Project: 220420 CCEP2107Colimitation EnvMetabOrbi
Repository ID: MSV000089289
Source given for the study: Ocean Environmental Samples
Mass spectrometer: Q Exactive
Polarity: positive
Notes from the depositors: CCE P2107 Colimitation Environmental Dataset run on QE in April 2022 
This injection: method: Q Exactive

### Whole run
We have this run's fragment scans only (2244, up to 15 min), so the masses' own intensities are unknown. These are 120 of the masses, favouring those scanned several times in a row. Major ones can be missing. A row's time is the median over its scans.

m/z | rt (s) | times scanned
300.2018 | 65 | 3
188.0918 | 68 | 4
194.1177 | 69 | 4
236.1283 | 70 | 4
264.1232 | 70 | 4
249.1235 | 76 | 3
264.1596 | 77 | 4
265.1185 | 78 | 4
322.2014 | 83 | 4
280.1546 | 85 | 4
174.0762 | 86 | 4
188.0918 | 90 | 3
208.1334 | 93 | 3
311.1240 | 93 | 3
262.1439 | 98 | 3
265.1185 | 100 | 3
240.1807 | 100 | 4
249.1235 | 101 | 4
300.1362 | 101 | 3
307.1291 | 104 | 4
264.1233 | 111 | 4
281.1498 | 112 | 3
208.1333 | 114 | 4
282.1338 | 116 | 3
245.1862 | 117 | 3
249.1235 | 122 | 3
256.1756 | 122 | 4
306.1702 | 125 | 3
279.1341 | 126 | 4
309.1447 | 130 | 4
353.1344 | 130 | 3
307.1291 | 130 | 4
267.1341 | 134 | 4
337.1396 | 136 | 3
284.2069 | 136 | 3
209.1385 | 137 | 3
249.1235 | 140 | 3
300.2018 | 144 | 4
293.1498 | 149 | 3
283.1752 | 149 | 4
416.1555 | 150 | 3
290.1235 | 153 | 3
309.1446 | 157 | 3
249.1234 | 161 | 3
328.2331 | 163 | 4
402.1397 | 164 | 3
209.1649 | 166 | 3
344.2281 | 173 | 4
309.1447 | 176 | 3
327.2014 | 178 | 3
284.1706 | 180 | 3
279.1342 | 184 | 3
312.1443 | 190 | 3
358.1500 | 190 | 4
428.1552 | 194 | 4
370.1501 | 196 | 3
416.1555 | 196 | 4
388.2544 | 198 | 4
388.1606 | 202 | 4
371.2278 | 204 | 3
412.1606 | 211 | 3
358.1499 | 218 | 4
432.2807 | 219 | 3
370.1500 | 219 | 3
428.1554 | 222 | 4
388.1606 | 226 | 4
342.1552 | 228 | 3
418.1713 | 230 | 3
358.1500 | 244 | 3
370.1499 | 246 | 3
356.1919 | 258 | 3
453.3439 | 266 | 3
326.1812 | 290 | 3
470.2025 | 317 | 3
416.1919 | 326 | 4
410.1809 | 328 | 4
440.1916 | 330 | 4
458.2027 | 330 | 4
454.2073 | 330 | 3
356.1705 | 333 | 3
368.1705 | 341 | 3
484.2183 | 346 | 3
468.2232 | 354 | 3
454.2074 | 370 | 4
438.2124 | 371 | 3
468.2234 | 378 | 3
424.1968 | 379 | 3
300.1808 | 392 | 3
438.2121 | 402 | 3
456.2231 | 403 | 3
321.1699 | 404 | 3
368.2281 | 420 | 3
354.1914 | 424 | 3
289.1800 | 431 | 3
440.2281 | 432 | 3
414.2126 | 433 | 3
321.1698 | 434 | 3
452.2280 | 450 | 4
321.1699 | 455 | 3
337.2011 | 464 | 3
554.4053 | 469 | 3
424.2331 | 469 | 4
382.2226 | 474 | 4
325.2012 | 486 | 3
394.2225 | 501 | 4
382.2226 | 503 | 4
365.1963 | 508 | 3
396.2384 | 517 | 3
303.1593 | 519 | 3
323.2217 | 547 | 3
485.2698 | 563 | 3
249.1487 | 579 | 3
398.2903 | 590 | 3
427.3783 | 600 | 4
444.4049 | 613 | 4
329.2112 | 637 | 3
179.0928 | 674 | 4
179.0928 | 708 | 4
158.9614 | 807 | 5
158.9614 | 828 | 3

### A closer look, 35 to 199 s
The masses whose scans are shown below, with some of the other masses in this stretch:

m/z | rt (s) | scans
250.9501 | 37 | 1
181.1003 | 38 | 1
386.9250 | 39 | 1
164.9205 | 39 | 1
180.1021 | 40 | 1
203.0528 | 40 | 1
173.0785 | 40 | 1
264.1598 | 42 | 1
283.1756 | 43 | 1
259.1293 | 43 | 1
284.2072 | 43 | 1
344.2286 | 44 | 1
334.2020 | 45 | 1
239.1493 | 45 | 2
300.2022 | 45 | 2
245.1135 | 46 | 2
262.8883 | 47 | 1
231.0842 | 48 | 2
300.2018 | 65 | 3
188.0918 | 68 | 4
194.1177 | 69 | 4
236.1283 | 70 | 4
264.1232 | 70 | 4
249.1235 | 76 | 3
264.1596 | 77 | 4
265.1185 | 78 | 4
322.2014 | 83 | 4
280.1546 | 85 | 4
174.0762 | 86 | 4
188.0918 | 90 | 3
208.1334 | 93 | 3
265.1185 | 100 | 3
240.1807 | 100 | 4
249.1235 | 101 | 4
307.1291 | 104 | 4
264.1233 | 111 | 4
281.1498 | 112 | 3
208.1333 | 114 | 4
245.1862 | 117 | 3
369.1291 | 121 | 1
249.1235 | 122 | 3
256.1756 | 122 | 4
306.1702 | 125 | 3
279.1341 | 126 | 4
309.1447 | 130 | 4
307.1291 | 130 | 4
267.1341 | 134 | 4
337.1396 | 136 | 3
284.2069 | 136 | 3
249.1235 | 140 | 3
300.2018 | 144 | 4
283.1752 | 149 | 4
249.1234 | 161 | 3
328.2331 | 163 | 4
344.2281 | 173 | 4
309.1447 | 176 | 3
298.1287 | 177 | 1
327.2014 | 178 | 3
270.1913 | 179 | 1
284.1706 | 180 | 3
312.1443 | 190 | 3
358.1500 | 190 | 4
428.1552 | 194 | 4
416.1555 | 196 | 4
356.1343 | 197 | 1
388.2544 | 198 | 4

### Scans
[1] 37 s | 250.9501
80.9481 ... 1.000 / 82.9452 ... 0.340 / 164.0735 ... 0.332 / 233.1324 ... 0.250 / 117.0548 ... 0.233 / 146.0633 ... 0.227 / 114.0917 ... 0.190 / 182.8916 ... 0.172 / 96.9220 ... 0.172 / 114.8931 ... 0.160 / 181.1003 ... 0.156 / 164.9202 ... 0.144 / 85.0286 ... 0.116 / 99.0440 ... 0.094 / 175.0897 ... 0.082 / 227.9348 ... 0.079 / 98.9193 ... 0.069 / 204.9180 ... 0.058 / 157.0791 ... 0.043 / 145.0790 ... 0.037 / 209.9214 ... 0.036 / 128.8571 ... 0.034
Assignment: Likely inorganic or metal-containing ion. This scan alone may not settle the call.

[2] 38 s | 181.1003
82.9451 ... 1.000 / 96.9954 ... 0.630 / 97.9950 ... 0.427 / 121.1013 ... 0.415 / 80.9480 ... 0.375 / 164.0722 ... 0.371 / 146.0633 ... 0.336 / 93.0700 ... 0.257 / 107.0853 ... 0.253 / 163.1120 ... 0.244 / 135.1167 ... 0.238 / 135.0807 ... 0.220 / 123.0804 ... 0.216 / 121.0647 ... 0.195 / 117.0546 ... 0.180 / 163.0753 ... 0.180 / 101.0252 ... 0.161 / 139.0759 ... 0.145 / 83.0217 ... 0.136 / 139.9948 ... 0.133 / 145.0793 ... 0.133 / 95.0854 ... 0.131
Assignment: Neutral losses: H2O + NH3 to 146.0633, 2 H2O to 145.0793. Low-mass fragments fit 107.0853 C8H11+, 93.0700 C7H9+. Formula: undetermined. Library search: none.

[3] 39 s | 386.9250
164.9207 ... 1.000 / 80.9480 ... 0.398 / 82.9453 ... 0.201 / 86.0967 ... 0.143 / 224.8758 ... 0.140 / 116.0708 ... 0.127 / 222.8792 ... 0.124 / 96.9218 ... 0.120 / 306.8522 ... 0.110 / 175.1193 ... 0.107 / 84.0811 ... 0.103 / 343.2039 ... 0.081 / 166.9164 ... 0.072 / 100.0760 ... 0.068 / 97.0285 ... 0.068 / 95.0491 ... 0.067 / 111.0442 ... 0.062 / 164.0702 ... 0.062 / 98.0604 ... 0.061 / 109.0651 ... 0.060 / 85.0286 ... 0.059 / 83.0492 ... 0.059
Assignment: Likely inorganic or metal-containing ion. This scan alone may not settle the call.

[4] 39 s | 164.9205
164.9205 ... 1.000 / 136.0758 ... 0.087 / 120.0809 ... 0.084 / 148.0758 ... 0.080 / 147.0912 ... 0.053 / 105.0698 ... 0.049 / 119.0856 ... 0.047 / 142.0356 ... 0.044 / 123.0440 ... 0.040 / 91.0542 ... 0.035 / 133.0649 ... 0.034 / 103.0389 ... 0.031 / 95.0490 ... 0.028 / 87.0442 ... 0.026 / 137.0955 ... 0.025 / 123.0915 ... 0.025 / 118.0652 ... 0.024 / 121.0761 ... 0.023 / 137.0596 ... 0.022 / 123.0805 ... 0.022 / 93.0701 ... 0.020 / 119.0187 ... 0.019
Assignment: Formula: undetermined. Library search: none.

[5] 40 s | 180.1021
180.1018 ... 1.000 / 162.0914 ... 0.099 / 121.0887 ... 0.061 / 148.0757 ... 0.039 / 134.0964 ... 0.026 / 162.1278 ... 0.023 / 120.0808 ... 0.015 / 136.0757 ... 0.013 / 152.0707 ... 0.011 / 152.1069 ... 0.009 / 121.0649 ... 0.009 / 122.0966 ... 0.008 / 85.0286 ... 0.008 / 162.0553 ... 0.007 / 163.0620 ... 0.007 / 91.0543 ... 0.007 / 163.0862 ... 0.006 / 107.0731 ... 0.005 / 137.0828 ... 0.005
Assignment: C10H14NO2+; most likely C10H13NO2 as [M+H]+. No structure assigned.
Annotated peaks:
- 180.1018 C10H14NO2+ precursor
- 162.0914 C10H12NO+ (loss of H2O)
- 152.1069 C9H14NO+ (loss of CO)
- 152.0707 C8H10NO2+ (loss of C2H4)
- 148.0757 C9H10NO+ (loss of CH4O)
- 136.0757 C8H10NO+ (loss of C2H4O)
- 134.0964 C9H12N+ (loss of CH2O2)
- 122.0966 C8H12N+ (loss of C2H2O2)
- 121.0887 C8H11N+•
- 121.0649 C8H9O+ (loss of C2H5NO)
- 120.0808 C8H10N+ (loss of C2H4O2)
- 91.0543 C7H7+ (loss of C3H7NO2)
- 85.0286 C4H5O2+ (loss of C6H9N)
Possible structures for C10H13NO2 [M+H]+ (probability):
- fusaric acid, CCCCc1ccc(C(=O)O)nc1, p=0.10
- 3-(5-ethyl-2-pyridinyl)propanoic acid, CCc1ccc(CCC(=O)O)nc1, p=0.04
- none of these, p=0.86

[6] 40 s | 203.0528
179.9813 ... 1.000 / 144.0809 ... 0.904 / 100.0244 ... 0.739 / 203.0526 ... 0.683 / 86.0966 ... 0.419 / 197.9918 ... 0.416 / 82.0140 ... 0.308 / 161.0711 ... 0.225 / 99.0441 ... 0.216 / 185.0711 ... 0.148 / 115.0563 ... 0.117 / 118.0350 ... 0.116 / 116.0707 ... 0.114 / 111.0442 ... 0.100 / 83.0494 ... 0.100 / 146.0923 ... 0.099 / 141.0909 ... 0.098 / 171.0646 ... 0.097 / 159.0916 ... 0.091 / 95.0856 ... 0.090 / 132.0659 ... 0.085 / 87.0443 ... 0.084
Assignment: Low-mass fragments fit 87.0443 C4H7O2+. Formula: undetermined. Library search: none.

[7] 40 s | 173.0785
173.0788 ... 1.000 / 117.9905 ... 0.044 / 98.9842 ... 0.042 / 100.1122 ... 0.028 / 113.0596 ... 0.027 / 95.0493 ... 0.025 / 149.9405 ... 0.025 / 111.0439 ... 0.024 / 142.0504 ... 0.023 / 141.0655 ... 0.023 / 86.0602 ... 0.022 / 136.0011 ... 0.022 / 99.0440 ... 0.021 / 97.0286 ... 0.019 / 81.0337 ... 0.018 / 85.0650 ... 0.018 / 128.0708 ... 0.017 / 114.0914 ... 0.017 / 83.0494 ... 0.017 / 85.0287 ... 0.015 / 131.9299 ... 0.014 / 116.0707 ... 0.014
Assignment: Low-mass fragments fit 142.0504 C6H8NO3+, 128.0708 C6H10NO2+, 116.0707 C5H10NO2+, 99.0440 C5H7O2+, 97.0286 C5H5O2+. Formula: undetermined. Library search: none.

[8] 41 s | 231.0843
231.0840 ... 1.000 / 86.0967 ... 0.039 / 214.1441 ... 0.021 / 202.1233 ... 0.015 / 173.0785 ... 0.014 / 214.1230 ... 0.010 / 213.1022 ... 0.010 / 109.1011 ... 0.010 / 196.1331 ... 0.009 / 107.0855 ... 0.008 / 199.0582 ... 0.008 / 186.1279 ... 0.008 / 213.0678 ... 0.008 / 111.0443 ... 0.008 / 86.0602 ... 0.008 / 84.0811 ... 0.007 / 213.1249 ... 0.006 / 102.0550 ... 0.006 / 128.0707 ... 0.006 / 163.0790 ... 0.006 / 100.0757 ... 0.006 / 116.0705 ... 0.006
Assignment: Neutral losses: CH4O to 199.0582. Low-mass fragments fit 128.0707 C6H10NO2+, 107.0855 C8H11+, 102.0550 C4H8NO2+, 100.0757 C5H10NO+, 86.0602 C4H8NO+, 84.0811 C5H10N+. Formula: undetermined. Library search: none.

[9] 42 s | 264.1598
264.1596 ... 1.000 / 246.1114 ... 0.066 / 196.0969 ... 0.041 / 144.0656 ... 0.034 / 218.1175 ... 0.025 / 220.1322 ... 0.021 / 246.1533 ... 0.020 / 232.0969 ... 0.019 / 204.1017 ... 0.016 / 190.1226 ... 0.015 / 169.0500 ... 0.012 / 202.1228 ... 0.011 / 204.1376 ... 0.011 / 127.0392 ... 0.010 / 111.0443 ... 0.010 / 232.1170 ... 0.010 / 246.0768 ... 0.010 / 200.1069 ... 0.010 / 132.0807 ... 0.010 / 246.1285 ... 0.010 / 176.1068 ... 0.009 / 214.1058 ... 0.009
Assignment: Ion formula C15H22NO3+; adduct and structure open.
Annotated peaks:
- 264.1596 C15H22NO3+ precursor
- 218.1175 C13H16NO2+ (loss of C2H6O)
- 204.1376 C13H18NO+ (loss of C2H4O2)
- 204.1017 C12H14NO2+ (loss of C3H8O)
- 202.1228 C13H16NO+ (loss of C2H6O2)
- 200.1069 C13H14NO+
- 196.0969 C10H14NO3+ (loss of C5H8)
- 190.1226 C12H16NO+ (loss of C3H6O2)
- 176.1068 C11H14NO+ (loss of C4H8O2)
- 144.0656 C6H10NO3+ (loss of C9H12)
- 132.0807 C9H10N+ (loss of C6H12O3)
- 127.0392 C6H7O3+ (loss of C9H15N)
- 111.0443 C6H7O2+ (loss of C9H15NO)

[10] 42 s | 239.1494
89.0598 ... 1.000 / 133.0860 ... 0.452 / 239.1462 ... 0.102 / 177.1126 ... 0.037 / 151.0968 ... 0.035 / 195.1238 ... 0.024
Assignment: [M+H]+ of C10H22O6, probably pentaethylene glycol, OCCOCCOCCOCCOCCO. Class: Organooxygen compounds.
Annotated peaks:
- 133.0860 C6H13O3+ (*CCOCCOCCO)
- 89.0598 C4H9O2+ (*CCOCCO)
Possible structures for C10H22O6 [M+H]+ (probability):
- pentaethylene glycol, OCCOCCOCCOCCOCCO, p=0.90
- none of these, p=0.10

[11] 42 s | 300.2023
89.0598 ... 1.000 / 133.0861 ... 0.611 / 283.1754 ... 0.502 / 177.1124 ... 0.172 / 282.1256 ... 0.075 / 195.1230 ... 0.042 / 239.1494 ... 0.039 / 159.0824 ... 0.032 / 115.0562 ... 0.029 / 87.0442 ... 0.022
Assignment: [M+NH4]+ of C12H26O7: Hexaethylene glycol, OCCOCCOCCOCCOCCOCCO. Class: Organooxygen compounds.
Annotated peaks:
- 283.1754 C12H27O7+ (loss of NH3)
- 195.1230 C8H19O5+ (*OCCOCCOCCOCCO)
- 133.0861 C6H13O3+ (*CCOCCOCCO)
- 89.0598 C4H9O2+ (*CCOCCO)
Possible structures for C12H26O7 [M+NH4]+ (probability):
- Hexaethylene glycol, OCCOCCOCCOCCOCCOCCO, p=0.94
- none of these, p=0.06

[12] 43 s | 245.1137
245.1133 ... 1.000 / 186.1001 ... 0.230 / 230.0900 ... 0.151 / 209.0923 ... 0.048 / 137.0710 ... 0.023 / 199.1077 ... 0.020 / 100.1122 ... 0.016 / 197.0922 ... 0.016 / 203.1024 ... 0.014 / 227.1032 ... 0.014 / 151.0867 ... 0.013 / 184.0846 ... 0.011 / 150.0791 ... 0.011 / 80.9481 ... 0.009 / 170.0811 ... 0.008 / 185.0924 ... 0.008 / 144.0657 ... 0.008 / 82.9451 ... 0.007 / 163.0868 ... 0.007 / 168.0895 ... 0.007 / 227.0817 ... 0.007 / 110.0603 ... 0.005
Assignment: [M+H]+ of C10H16N2O5, probably Palythine, COC1=C(NCC(=O)O)CC(O)(CO)CC1=N. Class: Carboxylic acids and derivatives.
Annotated peaks:
- 245.1133 C10H17N2O5+ precursor
- 230.0900 C9H14N2O5+•
- 227.1032 C10H15N2O4+ (loss of H2O)
- 209.0923 C10H13N2O3+ (loss of 2 H2O)
- 203.1024 C8H15N2O4+ (loss of C2H2O)
- 199.1077 C9H15N2O3+ (loss of CH2O2)
- 197.0922 C9H13N2O3+ (loss of CH4O2)
- 151.0867 C8H11N2O+ (loss of C2H6O4)
- 137.0710 C7H9N2O+ (loss of C3H8O4)
- 100.1122 C6H14N+ (loss of C4H3NO5)
Possible structures for C10H16N2O5 [M+H]+ (probability):
- Palythine, COC1=C(NCC(=O)O)CC(O)(CO)CC1=N, p=0.79
- none of these, p=0.21

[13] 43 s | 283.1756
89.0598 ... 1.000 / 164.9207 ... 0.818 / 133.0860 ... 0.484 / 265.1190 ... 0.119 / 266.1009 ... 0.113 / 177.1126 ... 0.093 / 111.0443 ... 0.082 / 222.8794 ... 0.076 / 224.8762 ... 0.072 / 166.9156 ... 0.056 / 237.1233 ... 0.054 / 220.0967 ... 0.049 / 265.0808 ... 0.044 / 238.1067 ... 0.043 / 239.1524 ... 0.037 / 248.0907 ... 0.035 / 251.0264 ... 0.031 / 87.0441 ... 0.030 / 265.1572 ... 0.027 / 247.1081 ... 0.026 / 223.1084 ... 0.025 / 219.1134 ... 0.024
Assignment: Elutes with scan 11, and together they fit one molecule, C12H26O7, as [M+NH4]+ there and [M+H]+ here. Without that clue: Low-mass fragments fit 133.0860 C6H13O3+, 89.0598 C4H9O2+. Formula: undetermined. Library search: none.

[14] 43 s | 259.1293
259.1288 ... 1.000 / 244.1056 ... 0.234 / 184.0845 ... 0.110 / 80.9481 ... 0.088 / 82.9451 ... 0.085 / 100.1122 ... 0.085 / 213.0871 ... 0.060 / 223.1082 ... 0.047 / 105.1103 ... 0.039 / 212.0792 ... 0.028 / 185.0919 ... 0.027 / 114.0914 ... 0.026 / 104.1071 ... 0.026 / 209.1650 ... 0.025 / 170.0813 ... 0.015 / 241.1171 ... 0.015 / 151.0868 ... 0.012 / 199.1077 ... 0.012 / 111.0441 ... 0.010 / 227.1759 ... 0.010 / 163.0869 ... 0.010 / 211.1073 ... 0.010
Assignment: C11H19N2O5+; most likely C11H18N2O5 as [M+H]+. No structure assigned. This scan alone may not settle the call.
Annotated peaks:
- 259.1288 C11H19N2O5+ precursor
- 244.1056 C10H16N2O5+•
- 223.1082 C11H15N2O3+ (loss of 2 H2O)
- 213.0871 C9H13N2O4+ (loss of C2H6O)
- 212.0792 C9H12N2O4+•
- 211.1073 C10H15N2O3+ (loss of CH4O2)
- 199.1077 C9H15N2O3+ (loss of C2H4O2)
- 185.0919 C8H13N2O3+ (loss of C3H6O2)
- 184.0845 C8H12N2O3+•
- 170.0813 C8H12NO3+ (loss of C3H7NO2)
- 163.0869 C9H11N2O+
- 151.0868 C8H11N2O+ (loss of C3H8O4)
- 114.0914 C6H12NO+ (loss of C5H7NO4)
- 111.0441 C6H7O2+ (loss of C5H12N2O3)
- 104.1071 C5H14NO+ (loss of C6H5NO4)
- 100.1122 C6H14N+ (loss of C5H5NO5)
Possible structures for C11H18N2O5 [M+H]+ (probability):
- aplysiapalythine C, CN=C1CC(O)(CO)CC(NCC(=O)O)=C1OC, p=0.23
- COC1=C(NC=C(O)CO)CC(O)(CO)CC1=N (in silico), p=0.05
- none of these, p=0.72

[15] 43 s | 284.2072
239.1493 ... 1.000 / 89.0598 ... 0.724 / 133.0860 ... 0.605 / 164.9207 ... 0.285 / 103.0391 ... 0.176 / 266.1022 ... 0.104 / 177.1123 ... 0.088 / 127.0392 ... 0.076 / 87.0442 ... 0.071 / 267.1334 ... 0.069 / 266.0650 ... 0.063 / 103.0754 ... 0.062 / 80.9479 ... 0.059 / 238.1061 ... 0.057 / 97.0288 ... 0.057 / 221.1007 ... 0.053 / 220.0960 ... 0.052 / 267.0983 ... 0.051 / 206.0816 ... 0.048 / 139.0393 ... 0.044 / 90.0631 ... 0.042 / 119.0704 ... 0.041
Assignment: C12H30NO6+; most likely C12H26O6 as [M+NH4]+. No structure assigned. Class: Organooxygen compounds.
Annotated peaks:
- 239.1493 C10H23O6+ (loss of C2H7N)
- 133.0860 C6H13O3+
- 127.0392 C6H7O3+
- 119.0704 C5H11O3+
- 103.0754 C5H11O2+
- 103.0391 C4H7O3+
- 97.0288 C5H5O2+
- 89.0598 C4H9O2+
- 87.0442 C4H7O2+
Possible structures for C12H26O6 [M+NH4]+ (probability):
- 3,6,9,12,15-Pentaoxaheptadecan-1-ol, CCOCCOCCOCCOCCOCCO, p=0.16
- none of these, p=0.84

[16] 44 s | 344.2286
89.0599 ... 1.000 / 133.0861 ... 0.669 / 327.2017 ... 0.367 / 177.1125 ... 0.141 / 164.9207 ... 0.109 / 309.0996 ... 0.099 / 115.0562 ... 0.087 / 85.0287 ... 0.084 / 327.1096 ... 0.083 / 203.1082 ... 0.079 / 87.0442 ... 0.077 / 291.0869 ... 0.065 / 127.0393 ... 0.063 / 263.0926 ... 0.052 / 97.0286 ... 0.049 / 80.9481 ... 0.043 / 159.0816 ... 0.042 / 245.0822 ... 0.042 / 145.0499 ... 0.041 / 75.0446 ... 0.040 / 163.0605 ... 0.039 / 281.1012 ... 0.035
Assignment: [M+NH4]+ of C14H30O8; probably heptaethylene glycol, OCCOCCOCCOCCOCCOCCOCCO or a near isomer.
Annotated peaks:
- 327.2017 C14H31O8+ (loss of NH3)
- 177.1125 C8H17O4+
- 145.0499 C6H9O4+
- 133.0861 C6H13O3+
- 127.0393 C6H7O3+
- 97.0286 C5H5O2+
- 89.0599 C4H9O2+
- 87.0442 C4H7O2+
- 85.0287 C4H5O2+
- 75.0446 C3H7O2+
Possible structures for C14H30O8 [M+NH4]+ (probability):
- heptaethylene glycol, OCCOCCOCCOCCOCCOCCOCCO, p=0.14
- none of these, p=0.86

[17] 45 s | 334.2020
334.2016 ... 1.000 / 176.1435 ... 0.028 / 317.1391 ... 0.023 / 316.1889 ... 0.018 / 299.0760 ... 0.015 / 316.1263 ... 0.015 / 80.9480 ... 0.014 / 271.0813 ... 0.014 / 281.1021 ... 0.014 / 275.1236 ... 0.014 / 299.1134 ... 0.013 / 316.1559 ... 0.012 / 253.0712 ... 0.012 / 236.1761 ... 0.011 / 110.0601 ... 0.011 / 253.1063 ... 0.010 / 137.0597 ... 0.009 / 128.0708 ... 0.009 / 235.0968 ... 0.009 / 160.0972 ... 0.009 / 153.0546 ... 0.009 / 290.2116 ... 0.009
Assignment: Tentative composition C19H28NO4+. This scan alone may not settle the call.

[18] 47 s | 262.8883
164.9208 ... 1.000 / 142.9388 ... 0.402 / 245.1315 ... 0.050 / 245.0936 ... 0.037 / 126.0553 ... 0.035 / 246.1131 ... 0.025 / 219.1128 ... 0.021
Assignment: Likely inorganic or metal-containing ion.

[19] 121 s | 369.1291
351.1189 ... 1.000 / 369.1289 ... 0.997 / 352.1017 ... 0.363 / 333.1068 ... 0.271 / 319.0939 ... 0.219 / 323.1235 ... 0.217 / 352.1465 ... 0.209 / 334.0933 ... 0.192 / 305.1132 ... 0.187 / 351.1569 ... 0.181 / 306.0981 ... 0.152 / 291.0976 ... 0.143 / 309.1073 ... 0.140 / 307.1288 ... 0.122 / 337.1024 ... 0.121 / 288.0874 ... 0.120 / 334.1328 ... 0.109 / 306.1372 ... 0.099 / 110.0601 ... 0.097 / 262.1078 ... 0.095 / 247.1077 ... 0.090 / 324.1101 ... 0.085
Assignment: Ion formula C16H21N2O8+; adduct and structure open.
Annotated peaks:
- 369.1289 C16H21N2O8+ precursor
- 351.1189 C16H19N2O7+ (loss of H2O)
- 337.1024 C15H17N2O7+ (loss of CH4O)
- 334.0933 C16H16NO7+ (loss of H2O + NH3)
- 323.1235 C15H19N2O6+ (loss of CH2O2)
- 307.1288 C15H19N2O5+ (loss of CH2O3)
- 306.0981 C15H16NO6+ (loss of CH5NO2)
- 305.1132 C15H17N2O5+ (loss of CH2O2 + H2O)
- 291.0976 C14H15N2O5+ (loss of C2H6O3)
- 288.0874 C15H14NO5+
- 262.1078 C14H16NO4+ (loss of C2H5NO4)
- 247.1077 C13H15N2O3+ (loss of C3H6O5)
- 110.0601 C6H8NO+

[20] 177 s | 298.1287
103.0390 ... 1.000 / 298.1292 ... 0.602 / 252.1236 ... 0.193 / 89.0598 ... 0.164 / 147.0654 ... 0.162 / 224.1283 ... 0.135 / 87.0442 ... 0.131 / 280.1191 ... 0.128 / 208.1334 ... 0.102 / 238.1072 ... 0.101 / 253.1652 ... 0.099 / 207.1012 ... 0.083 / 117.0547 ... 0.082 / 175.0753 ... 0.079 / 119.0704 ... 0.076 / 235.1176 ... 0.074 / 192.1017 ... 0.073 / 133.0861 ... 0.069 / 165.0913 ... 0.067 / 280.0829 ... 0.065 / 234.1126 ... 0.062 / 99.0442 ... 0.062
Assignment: Ion formula C14H20NO6+; adduct and structure open.
Annotated peaks:
- 298.1292 C14H20NO6+ precursor
- 280.1191 C14H18NO5+ (loss of H2O)
- 252.1236 C13H18NO4+ (loss of CH2O2)
- 238.1072 C12H16NO4+ (loss of C2H4O2)
- 234.1126 C13H16NO3+ (loss of CH2O2 + H2O)
- 224.1283 C12H18NO3+ (loss of C2H2O3)
- 208.1334 C12H18NO2+ (loss of C2H2O4)
- 207.1012 C12H15O3+ (loss of C2H5NO3)
- 192.1017 C11H14NO2+ (loss of C3H6O4)
- 175.0753 C11H11O2+ (loss of C3H9NO4)
- 165.0913 C10H13O2+ (loss of C4H7NO4)
- 147.0654 C6H11O4+ (loss of C8H9NO2)
- 133.0861 C6H13O3+ (loss of C8H7NO3)
- 119.0704 C5H11O3+ (loss of C9H9NO3)
- 117.0547 C5H9O3+ (loss of C9H11NO3)
- 103.0390 C4H7O3+ (loss of C10H13NO3)
- 99.0442 C5H7O2+ (loss of C9H13NO4)
- 89.0598 C4H9O2+
- 87.0442 C4H7O2+

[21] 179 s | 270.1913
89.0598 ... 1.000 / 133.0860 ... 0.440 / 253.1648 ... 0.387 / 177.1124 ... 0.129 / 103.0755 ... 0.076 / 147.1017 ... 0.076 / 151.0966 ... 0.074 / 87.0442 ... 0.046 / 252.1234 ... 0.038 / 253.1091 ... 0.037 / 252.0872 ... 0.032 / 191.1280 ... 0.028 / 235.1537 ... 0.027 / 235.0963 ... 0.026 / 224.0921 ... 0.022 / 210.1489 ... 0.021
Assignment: C11H28NO6+; most likely C11H24O6 as [M+NH4]+. No structure assigned. Class: Organooxygen compounds.
Annotated peaks:
- 253.1648 C11H25O6+ (loss of NH3)
- 177.1124 C8H17O4+
- 151.0966 C6H15O4+ (loss of C5H13NO2)
- 147.1017 C7H15O3+
- 133.0860 C6H13O3+
- 103.0755 C5H11O2+
- 89.0598 C4H9O2+
- 87.0442 C4H7O2+
Possible structures for C11H24O6 [M+NH4]+ (probability):
- CC(CO)OCCOCCOCCOCCO (in silico), p=0.10
- CC(O)COCCOCCOCCOCCO, p=0.10
- 2,5,8,11,14-Pentaoxahexadecan-16-ol, COCCOCCOCCOCCOCCO, p=0.07
- none of these, p=0.73

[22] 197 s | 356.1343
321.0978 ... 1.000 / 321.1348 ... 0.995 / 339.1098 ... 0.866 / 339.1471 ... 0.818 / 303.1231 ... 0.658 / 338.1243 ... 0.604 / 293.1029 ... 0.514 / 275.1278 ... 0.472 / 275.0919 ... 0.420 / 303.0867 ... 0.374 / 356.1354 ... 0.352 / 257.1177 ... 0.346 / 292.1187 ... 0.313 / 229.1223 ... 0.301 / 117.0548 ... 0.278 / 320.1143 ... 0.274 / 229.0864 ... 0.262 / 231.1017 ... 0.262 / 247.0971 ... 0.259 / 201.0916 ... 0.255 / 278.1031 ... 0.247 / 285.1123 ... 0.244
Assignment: Ion formula C16H22NO8+; adduct and structure open.
Annotated peaks:
- 356.1354 C16H22NO8+ precursor
- 338.1243 C16H20NO7+ (loss of H2O)
- 321.0978 C16H17O7+ (loss of H2O + NH3)
- 303.0867 C16H15O6+ (loss of 2 H2O + NH3)
- 293.1029 C15H17O6+ (loss of CH5NO2)
- 292.1187 C15H18NO5+ (loss of CH2O2 + H2O)
- 278.1031 C14H16NO5+ (loss of C2H6O3)
- 275.0919 C15H15O5+
- 247.0971 C14H15O4+ (loss of C2H7NO4)
- 231.1017 C14H15O3+ (loss of C2H7NO5)
- 229.1223 C15H17O2+ (loss of CH5NO6)
- 229.0864 C14H13O3+
- 201.0916 C13H13O2+ (loss of C3H9NO6)
- 117.0548 C5H9O3+

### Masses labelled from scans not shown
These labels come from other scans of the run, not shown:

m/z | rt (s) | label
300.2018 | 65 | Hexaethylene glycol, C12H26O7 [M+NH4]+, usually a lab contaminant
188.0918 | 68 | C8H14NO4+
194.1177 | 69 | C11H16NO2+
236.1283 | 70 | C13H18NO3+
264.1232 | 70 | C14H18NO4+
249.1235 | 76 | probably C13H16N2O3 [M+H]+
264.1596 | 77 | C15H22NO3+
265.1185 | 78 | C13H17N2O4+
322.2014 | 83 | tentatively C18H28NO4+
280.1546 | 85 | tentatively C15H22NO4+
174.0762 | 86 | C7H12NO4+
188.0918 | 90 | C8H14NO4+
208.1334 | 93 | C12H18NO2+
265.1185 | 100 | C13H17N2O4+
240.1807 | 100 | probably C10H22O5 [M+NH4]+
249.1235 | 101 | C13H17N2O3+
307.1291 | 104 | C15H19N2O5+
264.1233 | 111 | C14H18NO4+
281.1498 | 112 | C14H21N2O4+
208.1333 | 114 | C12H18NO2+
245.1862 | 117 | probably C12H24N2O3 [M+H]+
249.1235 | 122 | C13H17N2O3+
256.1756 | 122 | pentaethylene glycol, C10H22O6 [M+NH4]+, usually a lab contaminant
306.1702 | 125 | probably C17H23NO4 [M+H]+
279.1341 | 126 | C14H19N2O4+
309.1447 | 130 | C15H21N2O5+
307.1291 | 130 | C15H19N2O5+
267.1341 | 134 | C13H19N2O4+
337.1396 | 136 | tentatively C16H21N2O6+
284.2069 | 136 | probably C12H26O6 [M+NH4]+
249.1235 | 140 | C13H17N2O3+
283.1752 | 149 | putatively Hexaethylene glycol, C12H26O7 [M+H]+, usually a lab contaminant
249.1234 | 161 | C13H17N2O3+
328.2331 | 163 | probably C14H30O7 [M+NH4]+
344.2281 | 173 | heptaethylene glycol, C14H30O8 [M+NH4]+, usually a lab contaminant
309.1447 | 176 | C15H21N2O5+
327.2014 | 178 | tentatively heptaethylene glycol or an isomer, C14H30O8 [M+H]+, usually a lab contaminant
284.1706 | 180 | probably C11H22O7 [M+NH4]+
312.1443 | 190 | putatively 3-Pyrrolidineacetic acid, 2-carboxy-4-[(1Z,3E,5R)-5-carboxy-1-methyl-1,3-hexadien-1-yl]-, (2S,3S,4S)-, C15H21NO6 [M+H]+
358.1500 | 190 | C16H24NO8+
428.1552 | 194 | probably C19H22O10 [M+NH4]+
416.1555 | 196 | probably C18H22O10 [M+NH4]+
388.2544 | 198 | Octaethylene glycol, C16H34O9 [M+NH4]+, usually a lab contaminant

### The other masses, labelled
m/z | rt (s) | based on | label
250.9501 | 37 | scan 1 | probably an inorganic or metal-containing ion
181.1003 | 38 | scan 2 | not assigned
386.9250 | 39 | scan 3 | probably an inorganic or metal-containing ion
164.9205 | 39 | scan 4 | not assigned
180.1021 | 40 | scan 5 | probably C10H13NO2 [M+H]+
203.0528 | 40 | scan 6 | not assigned
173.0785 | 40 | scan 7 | not assigned
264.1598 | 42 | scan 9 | C15H22NO3+
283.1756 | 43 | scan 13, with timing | probably [M+H]+ of the molecule that gives 300.2022 (Hexaethylene glycol), usually a lab contaminant
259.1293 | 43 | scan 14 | probably C11H18N2O5 [M+H]+
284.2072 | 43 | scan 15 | probably C12H26O6 [M+NH4]+
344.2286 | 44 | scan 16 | likely heptaethylene glycol or an isomer, C14H30O8 [M+NH4]+, usually a lab contaminant
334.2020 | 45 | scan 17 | tentatively C19H28NO4+
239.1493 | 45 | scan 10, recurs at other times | likely pentaethylene glycol, C10H22O6 [M+H]+, usually a lab contaminant (perhaps background, or a peak's tail)
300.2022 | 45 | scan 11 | Hexaethylene glycol, C12H26O7 [M+NH4]+, usually a lab contaminant
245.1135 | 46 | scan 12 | likely Palythine, C10H16N2O5 [M+H]+
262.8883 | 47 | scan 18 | probably an inorganic or metal-containing ion
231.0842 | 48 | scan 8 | not assigned
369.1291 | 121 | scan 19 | C16H21N2O8+
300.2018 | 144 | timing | probably [M+NH4]+ of the molecule that gives 283.1752 (putatively Hexaethylene glycol), usually a lab contaminant
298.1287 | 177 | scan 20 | C14H20NO6+
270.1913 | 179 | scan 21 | probably C11H24O6 [M+NH4]+
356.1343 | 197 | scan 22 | C16H22NO8+

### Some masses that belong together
- At 45 s, 2 masses probably come from one molecule, Hexaethylene glycol (C12H26O7), usually a lab contaminant: 300.2022 [M+NH4]+ and 283.1756 [M+H]+.
- At 149 s, 2 masses probably come from one molecule, putatively Hexaethylene glycol (C12H26O7), usually a lab contaminant: 283.1752 [M+H]+ and 300.2018 [M+NH4]+.